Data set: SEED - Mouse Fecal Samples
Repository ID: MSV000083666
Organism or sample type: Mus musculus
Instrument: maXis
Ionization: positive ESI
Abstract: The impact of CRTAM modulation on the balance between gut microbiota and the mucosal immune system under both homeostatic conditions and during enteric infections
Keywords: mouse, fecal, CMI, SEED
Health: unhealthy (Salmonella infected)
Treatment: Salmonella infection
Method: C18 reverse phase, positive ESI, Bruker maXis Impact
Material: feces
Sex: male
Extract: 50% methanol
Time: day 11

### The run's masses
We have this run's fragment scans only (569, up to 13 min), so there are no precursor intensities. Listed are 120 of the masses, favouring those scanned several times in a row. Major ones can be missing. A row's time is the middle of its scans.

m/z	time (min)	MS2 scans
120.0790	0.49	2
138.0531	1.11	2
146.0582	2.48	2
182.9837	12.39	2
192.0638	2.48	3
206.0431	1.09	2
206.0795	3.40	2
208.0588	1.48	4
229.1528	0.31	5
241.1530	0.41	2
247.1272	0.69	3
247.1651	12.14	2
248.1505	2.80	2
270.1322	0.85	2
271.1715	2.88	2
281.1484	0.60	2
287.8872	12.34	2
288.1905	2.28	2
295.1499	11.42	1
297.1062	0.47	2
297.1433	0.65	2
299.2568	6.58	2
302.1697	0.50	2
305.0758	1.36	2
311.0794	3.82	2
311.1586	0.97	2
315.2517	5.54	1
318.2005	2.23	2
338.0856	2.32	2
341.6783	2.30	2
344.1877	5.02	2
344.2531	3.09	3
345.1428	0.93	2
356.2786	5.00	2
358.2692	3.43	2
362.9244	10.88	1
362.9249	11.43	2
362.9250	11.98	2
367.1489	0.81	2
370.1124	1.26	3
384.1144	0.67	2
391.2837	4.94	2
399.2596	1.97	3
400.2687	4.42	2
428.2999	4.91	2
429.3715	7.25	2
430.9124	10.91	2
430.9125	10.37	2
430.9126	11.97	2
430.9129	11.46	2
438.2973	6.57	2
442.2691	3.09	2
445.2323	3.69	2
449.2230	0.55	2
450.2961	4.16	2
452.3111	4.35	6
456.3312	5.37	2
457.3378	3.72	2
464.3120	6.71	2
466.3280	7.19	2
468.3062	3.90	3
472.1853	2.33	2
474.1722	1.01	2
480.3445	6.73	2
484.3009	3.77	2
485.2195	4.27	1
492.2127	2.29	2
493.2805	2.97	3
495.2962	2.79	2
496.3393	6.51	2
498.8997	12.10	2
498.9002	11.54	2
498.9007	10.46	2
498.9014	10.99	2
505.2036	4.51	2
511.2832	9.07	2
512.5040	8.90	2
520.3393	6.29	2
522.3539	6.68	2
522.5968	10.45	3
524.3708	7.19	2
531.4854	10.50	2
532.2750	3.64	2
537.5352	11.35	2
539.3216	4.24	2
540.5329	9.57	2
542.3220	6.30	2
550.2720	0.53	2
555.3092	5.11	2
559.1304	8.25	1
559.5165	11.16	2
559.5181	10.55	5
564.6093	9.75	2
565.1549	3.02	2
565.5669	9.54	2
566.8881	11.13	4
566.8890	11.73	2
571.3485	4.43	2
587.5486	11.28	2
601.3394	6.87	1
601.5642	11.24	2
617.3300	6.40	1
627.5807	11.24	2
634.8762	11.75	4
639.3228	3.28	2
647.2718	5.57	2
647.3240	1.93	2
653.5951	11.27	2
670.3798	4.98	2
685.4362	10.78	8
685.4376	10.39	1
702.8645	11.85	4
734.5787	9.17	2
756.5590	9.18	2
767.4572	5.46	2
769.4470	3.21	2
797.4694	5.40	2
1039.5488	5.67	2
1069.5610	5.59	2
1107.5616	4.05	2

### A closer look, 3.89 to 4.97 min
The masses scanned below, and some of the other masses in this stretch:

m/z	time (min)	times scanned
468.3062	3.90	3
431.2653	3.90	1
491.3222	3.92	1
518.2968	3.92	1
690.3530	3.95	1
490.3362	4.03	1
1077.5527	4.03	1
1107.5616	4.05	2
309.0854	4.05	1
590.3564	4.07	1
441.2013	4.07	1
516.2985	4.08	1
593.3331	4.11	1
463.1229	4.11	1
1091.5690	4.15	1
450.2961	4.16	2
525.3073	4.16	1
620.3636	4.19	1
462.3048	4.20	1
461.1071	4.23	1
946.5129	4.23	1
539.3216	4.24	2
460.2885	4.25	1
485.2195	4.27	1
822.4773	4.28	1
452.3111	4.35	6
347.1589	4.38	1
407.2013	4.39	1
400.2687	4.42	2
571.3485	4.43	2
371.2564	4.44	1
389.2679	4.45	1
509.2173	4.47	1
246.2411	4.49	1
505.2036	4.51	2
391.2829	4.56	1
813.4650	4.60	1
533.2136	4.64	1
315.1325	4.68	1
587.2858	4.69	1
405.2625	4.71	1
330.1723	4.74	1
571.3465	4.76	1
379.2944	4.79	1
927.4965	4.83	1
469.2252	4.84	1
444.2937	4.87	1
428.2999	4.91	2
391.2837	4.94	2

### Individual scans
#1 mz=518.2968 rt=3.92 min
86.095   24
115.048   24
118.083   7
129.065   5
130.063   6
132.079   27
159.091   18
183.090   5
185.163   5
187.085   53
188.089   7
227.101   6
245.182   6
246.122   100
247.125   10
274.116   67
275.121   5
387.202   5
Likely formula C26H39N5O6 ([M+H]+, ion C26H40N5O6+). Likely class: Polypeptides.
Peak formulas, by exact mass:
- 274.116 C14H16N3O3+
- 246.122 C13H16N3O2+
- 245.182 C12H25N2O3+
- 227.101 C10H15N2O4+
- 187.085 C11H11N2O+
- 185.163 C10H21N2O+
- 183.090 C12H11N2+
- 159.091 C10H11N2+
- 132.079 C9H10N+
- 130.063 C9H8N+
- 129.065 C5H9N2O2+
- 86.095 C5H12N+

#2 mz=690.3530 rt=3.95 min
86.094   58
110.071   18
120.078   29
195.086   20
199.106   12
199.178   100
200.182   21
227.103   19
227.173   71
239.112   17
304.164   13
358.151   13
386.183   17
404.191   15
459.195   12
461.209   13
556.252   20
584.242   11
Fragments with one fitting formula: 86.094 C5H12N+.

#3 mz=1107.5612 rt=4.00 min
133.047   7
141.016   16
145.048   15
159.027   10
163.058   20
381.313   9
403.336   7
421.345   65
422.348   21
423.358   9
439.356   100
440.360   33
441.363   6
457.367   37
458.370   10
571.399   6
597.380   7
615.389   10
C53H86O24, [M+H]+: CC1(C)CC2C3=CCC4C5(C)CCC(OC6OC(C(=O)O)C(O)C(O)C6OC6OC(CO)C(O)C(O)C6O)C(C)(CO)C5CCC4(C)C3(C)CCC2(C)C(OC2OCC(O)C(OC3OC(CO)C(O)C(O)C3O)C2O)C1O or an isomer (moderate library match). Class: Lipids and lipid-like molecules > Prenol lipids.
Peak formulas, by exact mass:
- 457.367 C30H49O3+
- 439.356 C30H47O2+
- 423.358 C30H47O+
- 381.313 C27H41O+
- 163.058 C6H11O5+
- 159.027 C6H7O5+
- 145.048 C6H9O4+
- 141.016 C6H5O4+

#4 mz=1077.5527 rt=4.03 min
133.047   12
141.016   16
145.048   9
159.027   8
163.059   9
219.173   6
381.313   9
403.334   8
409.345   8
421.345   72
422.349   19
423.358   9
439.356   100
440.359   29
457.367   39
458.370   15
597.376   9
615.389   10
[M+H]+ of C52H84O23; a weak lead is CC1(C)CC2C3=CCC4C5(C)CCC(OC6OC(C(=O)O)C(O)C(O)C6OC6OC(CO)C(O)C(O)C6O)C(C)(CO)C5CCC4(C)C3(C)CCC2(C)C(OC2OCC(O)C(OC3OCC(O)C(O)C3O)C2O)C1O or something close to it.
Peak formulas, by exact mass:
- 615.389 C29H59O13+
- 457.367 C30H49O3+
- 439.356 C30H47O2+
- 423.358 C30H47O+
- 409.345 C29H45O+
- 381.313 C27H41O+
- 219.173 C15H23O+
- 163.059 C6H11O5+
- 159.027 C6H7O5+
- 145.048 C6H9O4+
- 141.016 C6H5O4+
- 133.047 C5H9O4+

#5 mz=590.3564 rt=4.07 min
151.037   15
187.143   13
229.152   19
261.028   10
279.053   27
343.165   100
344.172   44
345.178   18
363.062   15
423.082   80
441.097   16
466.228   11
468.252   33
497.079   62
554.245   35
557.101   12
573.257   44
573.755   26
No confident match or formula.

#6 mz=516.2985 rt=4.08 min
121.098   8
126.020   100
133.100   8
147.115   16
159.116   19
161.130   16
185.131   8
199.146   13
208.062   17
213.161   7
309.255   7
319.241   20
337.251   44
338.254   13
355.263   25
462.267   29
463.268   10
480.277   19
taurohyocholic acid, C26H45NO7S, [M+H]+, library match (level 2). SMILES CC(CCC(=O)NCCS(=O)(=O)O)C1CCC2C3C(O)C(O)C4CC(O)CCC4(C)C3CCC12C.
Peak formulas, by exact mass:
- 480.277 C26H42NO5S+ loss of 2 H2O
- 309.255 C23H33+
- 213.161 C16H21+
- 208.062 C7H14NO4S+ (*C(C)CCC(=O)NCCS(=O)(=O)O)
- 199.146 C15H19+
- 185.131 C14H17+
- 161.130 C12H17+
- 159.116 C12H15+
- 147.115 C11H15+
- 133.100 C10H13+
- 126.020 C2H8NO3S+

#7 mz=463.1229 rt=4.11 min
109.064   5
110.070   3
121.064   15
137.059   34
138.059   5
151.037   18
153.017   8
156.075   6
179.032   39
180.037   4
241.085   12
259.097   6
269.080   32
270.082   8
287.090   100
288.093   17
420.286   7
Composition C22H23O11+; not identified further. Likely class: Isoflavonoids.
Peak formulas, by exact mass:
- 287.090 C16H15O5+
- 269.080 C16H13O4+
- 241.085 C15H13O3+
- 179.032 C9H7O4+
- 153.017 C7H5O4+
- 151.037 C8H7O3+
- 137.059 C8H9O2+
- 121.064 C8H9O+
- 109.064 C7H9O+

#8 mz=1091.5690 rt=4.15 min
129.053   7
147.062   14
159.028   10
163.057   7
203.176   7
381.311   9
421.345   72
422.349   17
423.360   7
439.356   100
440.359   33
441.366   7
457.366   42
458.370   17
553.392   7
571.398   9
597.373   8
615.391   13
Likely formula C53H86O23 ([M+H]+, ion C53H87O23+).
Peak formulas, by exact mass:
- 615.391 C29H59O13+
- 457.366 C30H49O3+
- 441.366 C30H49O2+
- 439.356 C30H47O2+
- 423.360 C30H47O+
- 381.311 C27H41O+
- 203.176 C15H23+
- 163.057 C6H11O5+
- 159.028 C6H7O5+
- 147.062 C6H11O4+
- 129.053 C6H9O3+
Possible structures for C53H86O23 [M+H]+ (probability):
- Kudzusaponin SA3, CC1OC(OC2C(OC3C(OC4CCC5(C)C(CCC6(C)C5CC=C5C7CC(C)(C)C(O)C(OC8OCC(O)C(O)C8O)C7(C)CCC56C)C4(C)CO)OC(C(=O)O)C(O)C3O)OC(CO)C(O)C2O)C(O)C(O)C1O: 16%
- other: 84%

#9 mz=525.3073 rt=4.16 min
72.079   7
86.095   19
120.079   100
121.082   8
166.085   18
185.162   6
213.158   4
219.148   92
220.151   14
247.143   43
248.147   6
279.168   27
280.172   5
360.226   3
Likely formula C29H40N4O5 ([M+H]+, ion C29H41N4O5+). Likely class: Polypeptides.
Peak formulas, by exact mass:
- 279.168 C15H23N2O3+
- 247.143 C14H19N2O2+
- 219.148 C13H19N2O+
- 213.158 C11H21N2O2+
- 185.162 C10H21N2O+
- 166.085 C9H12NO2+
- 120.079 C8H10N+
- 86.095 C5H12N+
- 72.079 C4H10N+
Possible structures for C29H40N4O5 [M+H]+ (probability):
- CC(C)CC(NC(=O)C(NC(=O)C(N)Cc1ccccc1)C(C)C)C(=O)NC(Cc1ccccc1)C(=O)O (in silico): 18%
- CCC(C)C(NC(=O)C(NC(=O)C(N)Cc1ccccc1)C(C)C)C(=O)NC(Cc1ccccc1)C(=O)O (in silico): 5%
- other: 77%

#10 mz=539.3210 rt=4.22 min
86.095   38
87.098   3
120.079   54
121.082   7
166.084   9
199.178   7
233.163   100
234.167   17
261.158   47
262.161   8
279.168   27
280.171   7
Composition C30H43N4O5+; not identified further. Likely class: Polypeptides.
Peak formulas, by exact mass:
- 279.168 C15H23N2O3+
- 261.158 C15H21N2O2+
- 233.163 C14H21N2O+
- 199.178 C11H23N2O+
- 166.084 C9H12NO2+
- 120.079 C8H10N+
- 86.095 C5H12N+

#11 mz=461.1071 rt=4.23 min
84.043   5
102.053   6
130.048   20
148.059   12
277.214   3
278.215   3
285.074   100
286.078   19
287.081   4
Likely formula C22H20O11 ([M+H]+, ion C22H21O11+).
Peak formulas, by exact mass:
- 285.074 C16H13O5+

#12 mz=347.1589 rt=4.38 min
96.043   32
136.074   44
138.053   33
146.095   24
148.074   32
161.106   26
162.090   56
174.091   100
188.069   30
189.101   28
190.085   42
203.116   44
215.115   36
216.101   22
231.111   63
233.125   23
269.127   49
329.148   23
Tentative composition C18H23N2O5+.
Peak formulas, by exact mass:
- 329.148 C18H21N2O4+ loss of H2O
- 269.127 C16H17N2O2+ loss of C2H6O3
- 233.125 C13H17N2O2+
- 231.111 C13H15N2O2+
- 216.101 C13H14NO2+
- 215.115 C13H15N2O+
- 203.116 C12H15N2O+
- 190.085 C11H12NO2+
- 189.101 C11H13N2O+
- 188.069 C11H10NO2+
- 174.091 C11H12NO+
- 162.090 C10H12NO+
- 161.106 C10H13N2+
- 148.074 C9H10NO+
- 146.095 C10H12N+
- 138.053 C7H8NO2+
- 136.074 C8H10NO+
- 96.043 C5H6NO+

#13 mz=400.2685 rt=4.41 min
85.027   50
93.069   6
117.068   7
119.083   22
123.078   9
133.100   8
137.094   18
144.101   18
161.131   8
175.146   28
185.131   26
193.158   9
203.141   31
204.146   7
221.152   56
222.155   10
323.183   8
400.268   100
Fragments are those of a acylcarnitine. Mass fits CAR 14:2;O2, C21H37NO6, as [M+H]+.
Peak formulas, by exact mass:
- 400.268 C21H38NO6+ (precursor)
- 323.183 C18H27O5+
- 221.152 C14H21O2+
- 203.141 C14H19O+
- 193.158 C13H21O+
- 185.131 C14H17+
- 175.146 C13H19+
- 161.131 C12H17+
- 144.101 C7H14NO2+
- 137.094 C9H13O+
- 133.100 C10H13+
- 123.078 C8H11O+
- 119.083 C9H11+
- 117.068 C9H9+
- 93.069 C7H9+
- 85.027 C4H5O2+

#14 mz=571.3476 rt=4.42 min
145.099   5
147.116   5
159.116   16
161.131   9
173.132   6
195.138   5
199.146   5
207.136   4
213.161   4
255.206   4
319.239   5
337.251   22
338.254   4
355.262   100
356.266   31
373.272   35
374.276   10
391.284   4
Likely formula C30H50O10 ([M+H]+, ion C30H51O10+). Some main peaks are unassigned, so the spectrum may be mixed.

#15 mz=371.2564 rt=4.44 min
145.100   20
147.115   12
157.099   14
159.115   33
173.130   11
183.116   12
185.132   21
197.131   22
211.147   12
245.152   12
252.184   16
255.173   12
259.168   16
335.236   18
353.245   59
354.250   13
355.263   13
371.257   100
Composition C24H35O3+; not identified further.
Peak formulas, by exact mass:
- 371.257 C24H35O3+ (precursor)
- 353.245 C24H33O2+ loss of H2O
- 335.236 C24H31O+ loss of 2 H2O
- 259.168 C17H23O2+
- 255.173 C18H23O+
- 245.152 C16H21O2+
- 211.147 C16H19+
- 197.131 C15H17+
- 185.132 C14H17+
- 183.116 C14H15+
- 173.130 C13H17+
- 159.115 C12H15+
- 157.099 C12H13+
- 147.115 C11H15+
- 145.100 C11H13+

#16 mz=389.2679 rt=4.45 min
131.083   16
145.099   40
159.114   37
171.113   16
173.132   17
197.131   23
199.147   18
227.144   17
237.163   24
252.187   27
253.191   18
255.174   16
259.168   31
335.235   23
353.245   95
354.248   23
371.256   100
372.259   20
Composition C24H37O4+; not identified further. Likely class: Steroids and steroid derivatives.
Peak formulas, by exact mass:
- 371.256 C24H35O3+ loss of H2O
- 353.245 C24H33O2+ loss of 2 H2O
- 335.235 C24H31O+ loss of 3 H2O
- 259.168 C17H23O2+
- 255.174 C18H23O+
- 253.191 C19H25+
- 199.147 C15H19+
- 197.131 C15H17+
- 159.114 C12H15+
- 145.099 C11H13+
- 131.083 C10H11+

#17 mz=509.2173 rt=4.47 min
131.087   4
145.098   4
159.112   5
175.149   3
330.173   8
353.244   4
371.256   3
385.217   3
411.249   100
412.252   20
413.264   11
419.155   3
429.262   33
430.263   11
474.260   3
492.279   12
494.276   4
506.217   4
Likely formula C24H38O8S ([M+Na]+, ion C24H38NaO8S+). Likely class: Steroids and steroid derivatives.
Peak formulas, by exact mass:
- 413.264 C24H38NaO4+ loss of O4S
- 411.249 C24H36NaO4+ loss of H2O4S
Possible structures for C24H38O8S [M+Na]+ (probability):
- CC(CCC(=O)O)C1CCC2C3C(O)CC4CC(OS(=O)(=O)O)CCC4(C)C3CC(=O)C12C (in silico): 13%
- CC(CCC(=O)O)C1CCC2C3C(OS(=O)(=O)O)CC4CC(=O)CCC4(C)C3CC(O)C12C: 13%
- CC(CCC(=O)O)C1CCC2C3C(=O)CC4CC(O)CCC4(C)C3CC(OS(=O)(=O)O)C12C (in silico): 3%
- other: 71%

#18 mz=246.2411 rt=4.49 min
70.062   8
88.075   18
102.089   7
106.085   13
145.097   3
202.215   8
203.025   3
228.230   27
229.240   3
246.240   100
Composition C14H32NO2+; not identified further.
Peak formulas, by exact mass:
- 246.240 C14H32NO2+ (precursor)
- 228.230 C14H30NO+ loss of H2O
- 202.215 C12H28NO+ loss of C2H4O

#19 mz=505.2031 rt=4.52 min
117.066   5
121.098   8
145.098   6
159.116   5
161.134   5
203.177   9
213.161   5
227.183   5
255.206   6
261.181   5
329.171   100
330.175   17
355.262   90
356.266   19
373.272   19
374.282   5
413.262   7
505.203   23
Likely formula C24H34O10 ([M+Na]+, ion C24H34NaO10+). Some main peaks are unassigned, so the spectrum may be mixed.

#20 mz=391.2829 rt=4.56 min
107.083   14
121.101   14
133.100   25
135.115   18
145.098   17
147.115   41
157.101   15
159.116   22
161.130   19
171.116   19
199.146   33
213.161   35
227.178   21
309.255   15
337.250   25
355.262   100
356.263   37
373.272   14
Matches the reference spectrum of cholic acid. Formula C24H40O5, ion [M+H-H2O]+, structure CC(CCC(=O)O)C1CCC2C3C(O)CC4CC(O)CCC4(C)C3CC(O)C12C. Ambiguous: Muricholic acid (CC(CCC(=O)O)C1CCC2C3C(O)C(O)C4CC(O)CCC4(C)C3CCC12C) fits too. Class: Lipids and lipid-like molecules > Steroids and steroid derivatives.
Peak formulas, by exact mass:
- 355.262 C24H35O2+ loss of 2 H2O
- 337.250 C24H33O+ loss of 3 H2O
- 309.255 C23H33+
- 227.178 C17H23+
- 213.161 C16H21+
- 199.146 C15H19+
- 171.116 C13H15+
- 161.130 C12H17+
- 159.116 C12H15+
- 147.115 C11H15+
- 135.115 C10H15+
- 133.100 C10H13+
- 107.083 C8H11+

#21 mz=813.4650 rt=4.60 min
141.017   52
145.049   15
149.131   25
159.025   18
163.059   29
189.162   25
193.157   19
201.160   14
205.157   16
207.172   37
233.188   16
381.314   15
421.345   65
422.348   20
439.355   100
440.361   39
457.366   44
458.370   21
[M+H]+ of C42H68O15; a weak lead is Kudzusaponin SA1, CC1(C)CC2C3=CCC4C5(C)CCC(OC6OC(C(=O)O)C(O)C(O)C6OC6OC(CO)C(O)C(O)C6O)C(C)(CO)C5CCC4(C)C3(C)CCC2(C)C(O)C1O or something close to it.
Peak formulas, by exact mass:
- 457.366 C30H49O3+
- 439.355 C30H47O2+
- 381.314 C27H41O+
- 233.188 C16H25O+
- 207.172 C14H23O+
- 205.157 C14H21O+
- 201.160 C15H21+
- 193.157 C13H21O+
- 189.162 C14H21+
- 163.059 C6H11O5+
- 149.131 C11H17+
- 145.049 C6H9O4+
- 141.017 C6H5O4+
Possible structures for C42H68O15 [M+H]+ (probability):
- Kudzusaponin SA1, CC1(C)CC2C3=CCC4C5(C)CCC(OC6OC(C(=O)O)C(O)C(O)C6OC6OC(CO)C(O)C(O)C6O)C(C)(CO)C5CCC4(C)C3(C)CCC2(C)C(O)C1O: 35%
- CC1(CO)CCC2(CO)C(O)CC3(C)C(=CCC4C5(C)CCC(OC6OC(C(=O)O)C(O)C(OC7OC(CO)C(O)C(O)C7O)C6O)C(C)(C)C5CCC43C)C2C1: 4%
- CC1(CO)CC(O)C2(C)CCC3(C)C(=CCC4C5(C)CCC(OC6OC(C(=O)O)C(O)C(O)C6OC6OC(CO)C(O)C(O)C6O)C(C)(CO)C5CCC43C)C2C1: 4%
- other: 57%

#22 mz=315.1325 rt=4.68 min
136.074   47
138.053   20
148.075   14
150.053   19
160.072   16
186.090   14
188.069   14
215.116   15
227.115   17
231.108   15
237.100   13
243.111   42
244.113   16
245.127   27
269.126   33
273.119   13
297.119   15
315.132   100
Likely formula C17H18N2O4 ([M+H]+, ion C17H19N2O4+).
Peak formulas, by exact mass:
- 315.132 C17H19N2O4+ (precursor)
- 297.119 C17H17N2O3+ loss of H2O
- 273.119 C15H17N2O3+ loss of C2H2O
- 269.126 C16H17N2O2+ loss of CH2O2
- 245.127 C14H17N2O2+ loss of C3H2O2
- 243.111 C14H15N2O2+ loss of C3H4O2
- 237.100 C15H13N2O+ loss of C2H6O3
- 231.108 C13H15N2O2+ loss of C4H4O2
- 227.115 C14H15N2O+ loss of C3H4O3
- 215.116 C13H15N2O+
- 188.069 C11H10NO2+
- 186.090 C12H12NO+
- 150.053 C8H8NO2+
- 148.075 C9H10NO+
- 138.053 C7H8NO2+
- 136.074 C8H10NO+

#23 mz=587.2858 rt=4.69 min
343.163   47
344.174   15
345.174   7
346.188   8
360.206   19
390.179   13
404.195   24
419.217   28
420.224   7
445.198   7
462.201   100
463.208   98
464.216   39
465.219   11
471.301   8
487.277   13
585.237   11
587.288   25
Tentative composition C33H39N4O6+. Likely class: Tetrapyrroles and derivatives.
Peak formulas, by exact mass:
- 463.208 C28H31O6+
- 445.198 C28H29O5+
- 346.188 C22H24N3O+
- 344.174 C22H22N3O+
Possible structures for C33H38N4O6 [M+H]+ (probability):
- C=CC1=C(C)C(=O)NC1=CC1=NC(=Cc2[nH]c(CC3NC(=O)C(CC)=C3C)c(C)c2CCC(=O)O)C(CCC(=O)O)=C1C (in silico): 10%
- other: 90%

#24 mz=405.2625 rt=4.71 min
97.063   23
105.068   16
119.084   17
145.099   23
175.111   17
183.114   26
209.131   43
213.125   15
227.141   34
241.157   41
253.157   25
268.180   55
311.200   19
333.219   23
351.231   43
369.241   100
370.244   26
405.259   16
[M+H]+ of C24H36O5; a weak lead is 7alpha,12alpha-dihydroxy-3-oxochol-4-en-24-oate, CC(CCC(=O)O)C1CCC2C3C(O)CC4=CC(=O)CCC4(C)C3CC(O)C12C or something close to it.
Peak formulas, by exact mass:
- 405.259 C24H37O5+ (precursor)
- 369.241 C24H33O3+ loss of 2 H2O
- 351.231 C24H31O2+ loss of 3 H2O
- 333.219 C24H29O+
- 311.200 C21H27O2+
- 241.157 C17H21O+
- 227.141 C16H19O+
- 213.125 C15H17O+
- 209.131 C16H17+
- 183.114 C14H15+
- 175.111 C12H15O+
- 145.099 C11H13+
- 119.084 C9H11+
- 105.068 C8H9+
- 97.063 C6H9O+
Possible structures for C24H36O5 [M+H]+ (probability):
- 7alpha,12alpha-dihydroxy-3-oxochol-4-en-24-oate, CC(CCC(=O)O)C1CCC2C3C(O)CC4=CC(=O)CCC4(C)C3CC(O)C12C: 36%
- 3alpha,12alpha-Dihydroxy-6-oxo-5beta-chol-7-en-24-oic Acid, CC(CCC(=O)O)C1CCC2C3=CC(=O)C4CC(O)CCC4(C)C3CC(O)C21C: 12%
- other: 52%

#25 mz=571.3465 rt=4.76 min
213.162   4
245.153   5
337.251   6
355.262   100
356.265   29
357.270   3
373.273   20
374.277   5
Likely formula C30H50O10 ([M+H]+, ion C30H51O10+). Some main peaks are unassigned, so the spectrum may be mixed.

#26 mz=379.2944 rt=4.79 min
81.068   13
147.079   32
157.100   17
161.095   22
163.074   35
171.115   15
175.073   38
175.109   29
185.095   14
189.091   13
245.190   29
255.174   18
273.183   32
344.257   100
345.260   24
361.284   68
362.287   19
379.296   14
Tentative composition C22H39N2O3+.
Peak formulas, by exact mass:
- 361.284 C22H37N2O2+ loss of H2O
- 344.257 C22H34NO2+ loss of H2O + NH3
- 245.190 C17H25O+
- 189.091 C12H13O2+
- 185.095 C13H13O+
- 175.109 C12H15O+
- 175.073 C11H11O2+
- 171.115 C13H15+
- 163.074 C10H11O2+
- 161.095 C11H13O+
- 157.100 C12H13+
- 147.079 C10H11O+
- 81.068 C6H9+

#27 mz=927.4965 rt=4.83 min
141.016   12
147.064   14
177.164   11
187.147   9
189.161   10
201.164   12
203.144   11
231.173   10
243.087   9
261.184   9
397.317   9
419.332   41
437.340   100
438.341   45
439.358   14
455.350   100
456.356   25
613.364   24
Likely formula C47H74O18 ([M+H]+, ion C47H75O18+). Likely class: Prenol lipids.
Peak formulas, by exact mass:
- 613.364 C36H53O8+
- 455.350 C30H47O3+
- 419.332 C23H47O6+
- 261.184 C17H25O2+
- 231.173 C16H23O+
- 189.161 C14H21+
- 187.147 C14H19+
- 177.164 C13H21+
- 147.064 C6H11O4+
- 141.016 C6H5O4+

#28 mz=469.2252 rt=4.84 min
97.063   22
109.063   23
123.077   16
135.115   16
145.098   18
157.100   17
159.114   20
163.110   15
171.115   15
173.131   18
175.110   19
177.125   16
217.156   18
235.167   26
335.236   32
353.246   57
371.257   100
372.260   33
Likely formula C24H36O7S ([M+H]+, ion C24H37O7S+). Likely class: Steroids and steroid derivatives.
Peak formulas, by exact mass:
- 371.257 C24H35O3+ loss of H2O4S
- 353.246 C21H37O2S+
- 335.236 C21H35OS+
- 235.167 C15H23O2+
- 217.156 C15H21O+
- 177.125 C12H17O+
- 175.110 C12H15O+
- 173.131 C13H17+
- 171.115 C13H15+
- 163.110 C11H15O+
- 159.114 C12H15+
- 157.100 C12H13+
- 135.115 C10H15+
- 109.063 C7H9O+
- 97.063 C6H9O+

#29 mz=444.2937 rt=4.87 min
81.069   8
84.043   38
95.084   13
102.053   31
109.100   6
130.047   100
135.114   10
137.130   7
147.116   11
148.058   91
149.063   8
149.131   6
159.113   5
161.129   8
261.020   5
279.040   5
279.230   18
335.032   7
[M+H]+ of C23H41NO7; a weak lead is 2-(17-carboxyheptadecanoylamino)pentanedioic acid, O=C(O)CCCCCCCCCCCCCCCCC(=O)NC(CCC(=O)O)C(=O)O or something close to it. Likely class: Carboxylic acids and derivatives.
Peak formulas, by exact mass:
- 279.230 C18H31O2+
- 149.131 C11H17+
- 148.058 C5H10NO4+
- 147.116 C11H15+
- 137.130 C10H17+
- 135.114 C10H15+
- 130.047 C5H8NO3+
- 109.100 C8H13+
- 102.053 C4H8NO2+
- 95.084 C7H11+
- 84.043 C4H6NO+
- 81.069 C6H9+
Possible structures for C23H41NO7 [M+H]+ (probability):
- 2-(17-carboxyheptadecanoylamino)pentanedioic acid, O=C(O)CCCCCCCCCCCCCCCCC(=O)NC(CCC(=O)O)C(=O)O: 17%
- O=C(O)CCC(NC(=O)CCCCCCCC1OC1CCCCCCCCO)C(=O)O (in silico): 5%
- CCCCCCC(O)CC1OC1CCCCCCCC(=O)NC(CCC(=O)O)C(=O)O (in silico): 4%
- other: 74%

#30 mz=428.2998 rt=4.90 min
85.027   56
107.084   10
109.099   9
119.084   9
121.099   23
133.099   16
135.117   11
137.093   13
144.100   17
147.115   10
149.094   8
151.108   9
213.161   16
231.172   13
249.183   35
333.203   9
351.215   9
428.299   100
[M+H]+ of CAR 16:2;O2, C23H41NO6 (rule-based lipid annotation). The places of the oxygens and of any double bond are not determined.
Peak formulas, by exact mass:
- 428.299 C23H42NO6+ (precursor)
- 351.215 C20H31O5+
- 333.203 C20H29O4+
- 249.183 C16H25O2+
- 231.172 C16H23O+
- 213.161 C16H21+
- 149.094 C10H13O+
- 147.115 C11H15+
- 144.100 C7H14NO2+
- 135.117 C10H15+
- 133.099 C10H13+
- 121.099 C9H13+
- 119.084 C9H11+
- 109.099 C8H13+
- 107.084 C8H11+
- 85.027 C4H5O2+

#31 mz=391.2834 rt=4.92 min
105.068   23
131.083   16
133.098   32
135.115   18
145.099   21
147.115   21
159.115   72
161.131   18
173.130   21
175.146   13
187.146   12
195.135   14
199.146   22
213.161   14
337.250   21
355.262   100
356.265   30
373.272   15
Likely formula C24H38O4 ([M+H]+, ion C24H39O4+). Likely class: Steroids and steroid derivatives.
Peak formulas, by exact mass:
- 373.272 C24H37O3+ loss of H2O
- 355.262 C24H35O2+ loss of 2 H2O
- 337.250 C24H33O+ loss of 3 H2O
- 213.161 C16H21+
- 199.146 C15H19+
- 195.135 C12H19O2+
- 187.146 C14H19+
- 175.146 C13H19+
- 173.130 C13H17+
- 161.131 C12H17+
- 159.115 C12H15+
- 147.115 C11H15+
- 145.099 C11H13+
- 135.115 C10H15+
- 133.098 C10H13+
- 131.083 C10H11+
- 105.068 C8H9+
Possible structures for C24H38O4 [M+H]+ (probability):
- 3beta,6beta-Dihydroxychol-4-en-24-oic Acid, CC(CCC(=O)O)C1CCC2C3CC(O)C4=CC(O)CCC4(C)C3CCC12C: 6%
- 3beta,7beta-Dihydroxychol-5-en-24-oic Acid, CC(CCC(=O)O)C1CCC2C3C(O)C=C4CC(O)CCC4(C)C3CCC12C: 6%
- other: 88%

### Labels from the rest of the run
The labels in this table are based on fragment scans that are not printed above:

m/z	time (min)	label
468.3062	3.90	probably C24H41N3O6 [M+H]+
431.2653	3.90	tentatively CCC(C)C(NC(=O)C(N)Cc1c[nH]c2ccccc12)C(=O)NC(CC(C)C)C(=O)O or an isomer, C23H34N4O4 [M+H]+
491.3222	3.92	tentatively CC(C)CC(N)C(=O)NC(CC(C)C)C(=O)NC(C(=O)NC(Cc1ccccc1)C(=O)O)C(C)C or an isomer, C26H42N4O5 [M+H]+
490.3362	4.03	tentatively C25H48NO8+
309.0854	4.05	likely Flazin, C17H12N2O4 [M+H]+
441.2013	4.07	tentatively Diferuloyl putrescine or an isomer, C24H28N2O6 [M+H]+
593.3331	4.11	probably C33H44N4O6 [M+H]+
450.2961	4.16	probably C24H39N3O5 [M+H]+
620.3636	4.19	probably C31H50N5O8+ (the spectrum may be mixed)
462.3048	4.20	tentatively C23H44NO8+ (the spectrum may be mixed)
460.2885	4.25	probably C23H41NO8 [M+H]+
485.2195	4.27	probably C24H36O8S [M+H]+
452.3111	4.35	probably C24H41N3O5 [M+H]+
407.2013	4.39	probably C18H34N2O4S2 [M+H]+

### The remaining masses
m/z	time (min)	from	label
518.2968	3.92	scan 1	probably C26H39N5O6 [M+H]+
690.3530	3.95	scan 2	no label
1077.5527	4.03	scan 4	tentatively CC1(C)CC2C3=CCC4C5(C)CCC(OC6OC(C(=O)O)C(O)C(O)C6OC6OC(CO)C(O)C(O)C6O)C(C)(CO)C5CCC4(C)C3(C)CCC2(C)C(OC2OCC(O)C(OC3OCC(O)C(O)C3O)C2O)C1O or an isomer, C52H84O23 [M+H]+
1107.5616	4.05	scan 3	tentatively CC1(C)CC2C3=CCC4C5(C)CCC(OC6OC(C(=O)O)C(O)C(O)C6OC6OC(CO)C(O)C(O)C6O)C(C)(CO)C5CCC4(C)C3(C)CCC2(C)C(OC2OCC(O)C(OC3OC(CO)C(O)C(O)C3O)C2O)C1O or an isomer, C53H86O24 [M+H]+
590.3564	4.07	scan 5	no label
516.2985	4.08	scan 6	putatively taurohyocholic acid, C26H45NO7S [M+H]+
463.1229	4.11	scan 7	C22H23O11+
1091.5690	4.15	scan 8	probably C53H86O23 [M+H]+
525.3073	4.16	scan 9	probably C29H40N4O5 [M+H]+
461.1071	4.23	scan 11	probably C22H20O11 [M+H]+
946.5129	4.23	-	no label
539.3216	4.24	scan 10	C30H43N4O5+
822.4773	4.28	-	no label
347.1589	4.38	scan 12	tentatively C18H23N2O5+
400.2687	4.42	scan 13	CAR 14:2;O2, C21H37NO6 [M+H]+
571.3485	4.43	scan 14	probably C30H50O10 [M+H]+ (the spectrum may be mixed)
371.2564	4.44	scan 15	C24H35O3+
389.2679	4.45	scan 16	C24H37O4+
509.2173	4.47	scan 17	probably C24H38O8S [M+Na]+
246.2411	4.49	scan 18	C14H32NO2+
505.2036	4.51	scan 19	probably C24H34O10 [M+Na]+ (the spectrum may be mixed)
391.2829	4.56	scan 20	putatively cholic acid or an isomer, C24H40O5 [M+H-H2O]+
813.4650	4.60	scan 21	tentatively Kudzusaponin SA1 or an isomer, C42H68O15 [M+H]+
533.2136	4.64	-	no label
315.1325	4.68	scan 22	probably C17H18N2O4 [M+H]+
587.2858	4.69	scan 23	tentatively C33H39N4O6+
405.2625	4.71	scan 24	tentatively 7alpha,12alpha-dihydroxy-3-oxochol-4-en-24-oate or an isomer, C24H36O5 [M+H]+
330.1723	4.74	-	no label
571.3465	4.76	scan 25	probably C30H50O10 [M+H]+ (the spectrum may be mixed)
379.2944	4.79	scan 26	tentatively C22H39N2O3+
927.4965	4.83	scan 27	probably C47H74O18 [M+H]+
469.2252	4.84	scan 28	probably C24H36O7S [M+H]+
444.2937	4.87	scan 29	tentatively 2-(17-carboxyheptadecanoylamino)pentanedioic acid or an isomer, C23H41NO7 [M+H]+
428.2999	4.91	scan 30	CAR 16:2;O2, C23H41NO6 [M+H]+
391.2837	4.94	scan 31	probably C24H38O4 [M+H]+